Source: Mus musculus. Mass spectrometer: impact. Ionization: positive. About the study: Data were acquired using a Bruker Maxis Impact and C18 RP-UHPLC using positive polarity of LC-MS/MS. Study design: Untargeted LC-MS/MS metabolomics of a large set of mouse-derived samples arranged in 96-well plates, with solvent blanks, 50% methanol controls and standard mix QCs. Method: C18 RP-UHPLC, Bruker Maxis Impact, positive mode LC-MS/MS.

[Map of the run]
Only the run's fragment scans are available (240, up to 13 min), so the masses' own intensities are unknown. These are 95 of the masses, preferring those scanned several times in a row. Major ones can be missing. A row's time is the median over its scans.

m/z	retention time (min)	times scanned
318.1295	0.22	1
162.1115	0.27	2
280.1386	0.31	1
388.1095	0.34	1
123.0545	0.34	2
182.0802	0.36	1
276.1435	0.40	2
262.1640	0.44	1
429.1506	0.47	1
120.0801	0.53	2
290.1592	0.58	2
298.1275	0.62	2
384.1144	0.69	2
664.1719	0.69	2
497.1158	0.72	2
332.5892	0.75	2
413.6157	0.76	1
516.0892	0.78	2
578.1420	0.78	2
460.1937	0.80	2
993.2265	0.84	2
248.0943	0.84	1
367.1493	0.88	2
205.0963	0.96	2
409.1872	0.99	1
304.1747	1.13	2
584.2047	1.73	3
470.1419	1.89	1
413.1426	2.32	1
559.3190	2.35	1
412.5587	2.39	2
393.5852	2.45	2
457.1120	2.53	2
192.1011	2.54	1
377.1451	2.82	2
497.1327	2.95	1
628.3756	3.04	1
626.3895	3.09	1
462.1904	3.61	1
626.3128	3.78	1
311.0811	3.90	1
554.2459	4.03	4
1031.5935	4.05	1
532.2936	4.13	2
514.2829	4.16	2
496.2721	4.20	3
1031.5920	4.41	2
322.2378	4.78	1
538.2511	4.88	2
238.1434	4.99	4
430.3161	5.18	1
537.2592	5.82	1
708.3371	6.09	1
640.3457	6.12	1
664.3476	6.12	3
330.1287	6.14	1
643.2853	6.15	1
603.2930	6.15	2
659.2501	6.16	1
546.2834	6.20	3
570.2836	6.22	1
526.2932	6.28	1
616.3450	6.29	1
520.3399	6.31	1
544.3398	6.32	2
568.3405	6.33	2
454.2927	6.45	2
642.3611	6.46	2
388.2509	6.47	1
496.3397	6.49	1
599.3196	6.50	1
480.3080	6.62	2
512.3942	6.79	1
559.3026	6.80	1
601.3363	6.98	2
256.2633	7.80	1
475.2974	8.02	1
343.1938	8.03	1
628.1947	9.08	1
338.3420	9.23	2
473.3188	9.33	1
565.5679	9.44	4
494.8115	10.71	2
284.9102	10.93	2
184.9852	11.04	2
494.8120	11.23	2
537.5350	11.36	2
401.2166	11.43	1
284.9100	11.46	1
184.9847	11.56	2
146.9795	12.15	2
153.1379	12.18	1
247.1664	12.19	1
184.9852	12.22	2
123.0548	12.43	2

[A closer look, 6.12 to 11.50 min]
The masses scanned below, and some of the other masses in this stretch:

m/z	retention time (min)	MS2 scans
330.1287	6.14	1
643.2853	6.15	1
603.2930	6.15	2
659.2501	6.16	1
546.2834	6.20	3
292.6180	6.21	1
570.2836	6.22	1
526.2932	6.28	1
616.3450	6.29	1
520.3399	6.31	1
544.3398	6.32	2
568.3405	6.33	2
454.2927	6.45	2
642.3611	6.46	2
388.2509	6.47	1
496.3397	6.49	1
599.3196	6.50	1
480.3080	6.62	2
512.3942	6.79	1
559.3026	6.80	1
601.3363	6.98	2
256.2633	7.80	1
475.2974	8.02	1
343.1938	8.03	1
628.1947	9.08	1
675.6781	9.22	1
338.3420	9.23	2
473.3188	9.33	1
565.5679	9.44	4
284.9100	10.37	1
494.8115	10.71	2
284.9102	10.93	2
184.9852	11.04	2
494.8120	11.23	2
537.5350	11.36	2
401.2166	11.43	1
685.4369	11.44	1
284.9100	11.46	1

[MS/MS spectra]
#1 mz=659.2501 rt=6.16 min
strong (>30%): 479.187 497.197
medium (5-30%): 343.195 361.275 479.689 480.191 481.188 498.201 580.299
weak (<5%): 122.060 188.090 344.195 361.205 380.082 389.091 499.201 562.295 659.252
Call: Losses from the precursor: C6H10O5 to 497.197, C6H12O6 to 479.187.

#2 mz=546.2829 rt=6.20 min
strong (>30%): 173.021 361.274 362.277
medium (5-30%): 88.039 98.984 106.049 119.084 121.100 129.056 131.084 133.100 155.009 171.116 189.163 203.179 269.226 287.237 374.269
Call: Tentatively the lipid LPS 20:4 (C26H44NO9P, [M+H]+).
Assigned peaks:
- 374.269 C23H36NO3+
- 361.274 C23H37O3+
- 269.226 C20H29+
- 203.179 C15H23+
- 189.163 C14H21+
- 173.021 C3H10O6P+
- 171.116 C13H15+
- 155.009 C3H8O5P+
- 133.100 C10H13+
- 131.084 C10H11+
- 121.100 C9H13+
- 119.084 C9H11+
- 106.049 C3H8NO3+
- 98.984 H4O4P+
- 88.039 C3H6NO2+

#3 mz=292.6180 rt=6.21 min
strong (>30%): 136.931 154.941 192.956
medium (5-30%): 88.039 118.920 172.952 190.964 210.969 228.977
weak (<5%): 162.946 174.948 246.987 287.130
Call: Reads as inorganic or metal-containing ion.

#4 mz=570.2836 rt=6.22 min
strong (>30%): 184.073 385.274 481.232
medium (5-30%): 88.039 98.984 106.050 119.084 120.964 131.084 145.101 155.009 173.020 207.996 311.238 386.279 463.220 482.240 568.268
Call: Likely the lipid LPS 22:6 (C28H44NO9P, [M+H]+).
Assigned peaks:
- 482.240 C25H39O7P+•
- 481.232 C25H38O7P+ (C3H7NO2 lost)
- 463.220 C25H36O6P+
- 385.274 C25H37O3+
- 184.073 C5H15NO4P+
- 173.020 C3H10O6P+
- 155.009 C3H8O5P+
- 145.101 C11H13+
- 131.084 C10H11+
- 106.050 C3H8NO3+
- 98.984 H4O4P+
- 88.039 C3H6NO2+

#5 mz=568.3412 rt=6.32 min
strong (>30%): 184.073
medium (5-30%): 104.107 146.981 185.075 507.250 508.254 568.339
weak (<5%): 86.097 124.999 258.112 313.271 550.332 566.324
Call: Likely the lipid LPC 22:6 (C30H50NO7P, [M+H]+).
Assigned peaks:
- 568.339 precursor
- 184.073 C5H15NO4P+
- 124.999 C2H6O4P+
- 104.107 C5H14NO+
- 86.097 C5H12N+

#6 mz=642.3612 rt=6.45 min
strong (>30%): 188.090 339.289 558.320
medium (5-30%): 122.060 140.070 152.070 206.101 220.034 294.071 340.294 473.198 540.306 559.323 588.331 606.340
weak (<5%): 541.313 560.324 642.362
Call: Low-mass fragments fit 152.070 C8H10NO2+, 122.060 C7H8NO+.

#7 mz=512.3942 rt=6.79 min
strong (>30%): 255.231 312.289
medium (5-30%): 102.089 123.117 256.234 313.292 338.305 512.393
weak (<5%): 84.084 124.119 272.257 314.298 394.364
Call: C29H54NO6+; most likely C29H53NO6 as [M+H]+. No structure assigned. A better scan would help confirm this.
Chance of each structure for C29H53NO6 [M+H]+:
- CCCCCCCCCCCCCC(=O)OCCN1C(C)(C)CC(OC(=O)CCC(=O)O)CC1(C)C (in silico), p=0.13
- none of these, p=0.87
Assigned peaks:
- 512.393 precursor
- 338.305 C21H40NO2+
- 312.289 C19H38NO2+
- 255.231 C16H31O2+
- 123.117 C9H15+

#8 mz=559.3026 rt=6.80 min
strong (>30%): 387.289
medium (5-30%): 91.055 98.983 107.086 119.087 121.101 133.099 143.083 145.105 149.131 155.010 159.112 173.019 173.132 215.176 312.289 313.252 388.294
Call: Likely the lipid LPG 22:5 (C28H47O9P, [M+H]+).
Assigned peaks:
- 387.289 C25H39O3+
- 313.252 C22H33O+
- 173.132 C13H17+
- 173.019 C3H10O6P+
- 155.010 C3H8O5P+
- 149.131 C11H17+
- 121.101 C9H13+
- 107.086 C8H11+
- 98.983 H4O4P+
- 91.055 C7H7+

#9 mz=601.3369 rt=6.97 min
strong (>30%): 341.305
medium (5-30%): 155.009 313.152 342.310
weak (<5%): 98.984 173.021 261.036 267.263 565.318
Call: Likely the lipid LPI 18:0 (C27H53O12P, [M+H]+).
Assigned peaks:
- 341.305 C21H41O3+
- 173.021 C3H10O6P+
- 155.009 C3H8O5P+

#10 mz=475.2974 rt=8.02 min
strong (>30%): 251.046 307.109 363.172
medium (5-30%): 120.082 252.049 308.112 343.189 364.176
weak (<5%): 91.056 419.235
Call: C28H44O4P+; most likely C28H43O4P as [M+H]+. No structure assigned. Likely class: Organic phosphoric acids and derivatives.
Assigned peaks:
- 363.172 C20H28O4P+
- 307.109 C16H20O4P+
- 251.046 C12H12O4P+

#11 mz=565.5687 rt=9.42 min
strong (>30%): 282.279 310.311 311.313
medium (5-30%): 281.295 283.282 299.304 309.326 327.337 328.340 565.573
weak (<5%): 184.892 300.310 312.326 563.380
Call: The ion is C36H73N2O2+. Likely class: Fatty Acyls.
Assigned peaks:
- 327.337 C20H43N2O+
- 309.326 C20H41N2+
- 299.304 C18H39N2O+
- 282.279 C18H36NO+
- 281.295 C18H37N2+

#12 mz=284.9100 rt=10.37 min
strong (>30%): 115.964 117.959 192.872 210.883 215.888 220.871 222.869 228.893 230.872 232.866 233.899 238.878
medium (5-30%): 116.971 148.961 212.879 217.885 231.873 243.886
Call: Reads as inorganic or metal-containing ion.

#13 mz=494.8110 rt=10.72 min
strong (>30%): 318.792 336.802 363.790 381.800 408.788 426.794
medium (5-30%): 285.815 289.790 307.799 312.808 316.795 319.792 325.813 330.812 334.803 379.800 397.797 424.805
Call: Reads as inorganic or metal-containing ion.

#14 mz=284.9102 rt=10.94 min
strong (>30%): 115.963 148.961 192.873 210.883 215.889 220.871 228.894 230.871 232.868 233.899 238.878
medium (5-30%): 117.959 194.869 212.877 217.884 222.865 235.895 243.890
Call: Reads as inorganic or metal-containing ion.

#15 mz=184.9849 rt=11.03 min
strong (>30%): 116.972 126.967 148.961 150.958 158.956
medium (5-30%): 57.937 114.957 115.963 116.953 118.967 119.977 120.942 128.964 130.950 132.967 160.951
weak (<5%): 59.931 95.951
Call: Reads as inorganic or metal-containing ion.

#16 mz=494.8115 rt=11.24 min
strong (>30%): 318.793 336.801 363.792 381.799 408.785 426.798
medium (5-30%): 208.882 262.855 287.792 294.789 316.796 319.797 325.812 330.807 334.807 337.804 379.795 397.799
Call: Reads as inorganic or metal-containing ion.

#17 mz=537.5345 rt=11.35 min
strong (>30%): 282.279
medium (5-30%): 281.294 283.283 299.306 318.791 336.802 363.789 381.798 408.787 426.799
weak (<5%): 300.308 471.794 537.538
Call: [M+H]+ of C34H68N2O2; a weak lead is N-[2-(hexadecanoylamino)ethyl]hexadecanamide, CCCCCCCCCCCCCCCC(=O)NCCNC(=O)CCCCCCCCCCCCCCC or something close to it. Likely class: Fatty Acyls.
Assigned peaks:
- 537.538 precursor
- 299.306 C18H39N2O+
- 282.279 C18H36NO+
- 281.294 C18H37N2+

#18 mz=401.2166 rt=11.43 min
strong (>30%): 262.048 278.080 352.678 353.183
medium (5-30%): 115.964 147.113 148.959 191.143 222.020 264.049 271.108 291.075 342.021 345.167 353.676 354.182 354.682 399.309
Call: Reads as metal adduct ion.

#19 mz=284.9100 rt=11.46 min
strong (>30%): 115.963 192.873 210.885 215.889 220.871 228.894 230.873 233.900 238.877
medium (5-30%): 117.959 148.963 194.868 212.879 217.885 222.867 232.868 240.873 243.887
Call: Reads as inorganic or metal-containing ion.

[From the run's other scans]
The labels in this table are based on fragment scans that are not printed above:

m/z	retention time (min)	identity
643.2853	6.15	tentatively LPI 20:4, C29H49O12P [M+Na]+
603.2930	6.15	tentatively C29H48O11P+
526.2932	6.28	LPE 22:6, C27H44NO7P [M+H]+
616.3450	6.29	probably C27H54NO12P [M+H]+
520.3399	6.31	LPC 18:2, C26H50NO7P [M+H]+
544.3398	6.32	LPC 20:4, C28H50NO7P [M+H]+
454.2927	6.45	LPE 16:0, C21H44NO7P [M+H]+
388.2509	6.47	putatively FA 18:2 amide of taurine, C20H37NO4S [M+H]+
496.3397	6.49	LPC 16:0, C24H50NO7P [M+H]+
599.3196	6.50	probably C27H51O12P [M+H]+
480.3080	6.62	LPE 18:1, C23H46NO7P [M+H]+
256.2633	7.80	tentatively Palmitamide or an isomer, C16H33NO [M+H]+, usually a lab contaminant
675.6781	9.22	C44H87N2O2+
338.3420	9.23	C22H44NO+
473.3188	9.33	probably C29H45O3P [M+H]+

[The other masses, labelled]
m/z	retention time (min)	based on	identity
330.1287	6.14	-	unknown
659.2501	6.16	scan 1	unknown
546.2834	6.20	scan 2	tentatively LPS 20:4, C26H44NO9P [M+H]+
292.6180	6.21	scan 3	probably an inorganic or metal-containing ion
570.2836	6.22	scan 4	likely LPS 22:6, C28H44NO9P [M+H]+
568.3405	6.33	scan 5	likely LPC 22:6, C30H50NO7P [M+H]+
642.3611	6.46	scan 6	unknown
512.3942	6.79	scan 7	probably C29H53NO6 [M+H]+
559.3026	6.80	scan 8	likely LPG 22:5, C28H47O9P [M+H]+
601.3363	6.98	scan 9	likely LPI 18:0, C27H53O12P [M+H]+
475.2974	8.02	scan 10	probably C28H43O4P [M+H]+
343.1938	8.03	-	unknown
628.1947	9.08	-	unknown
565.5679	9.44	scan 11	C36H73N2O2+
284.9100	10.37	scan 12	probably an inorganic or metal-containing ion
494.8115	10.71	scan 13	probably an inorganic or metal-containing ion
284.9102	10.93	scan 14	probably an inorganic or metal-containing ion
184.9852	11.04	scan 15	probably an inorganic or metal-containing ion
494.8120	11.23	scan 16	probably an inorganic or metal-containing ion
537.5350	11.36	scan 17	tentatively N-[2-(hexadecanoylamino)ethyl]hexadecanamide or an isomer, C34H68N2O2 [M+H]+, usually a lab contaminant
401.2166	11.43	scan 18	probably a metal adduct ion
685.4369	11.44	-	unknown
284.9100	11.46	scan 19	probably an inorganic or metal-containing ion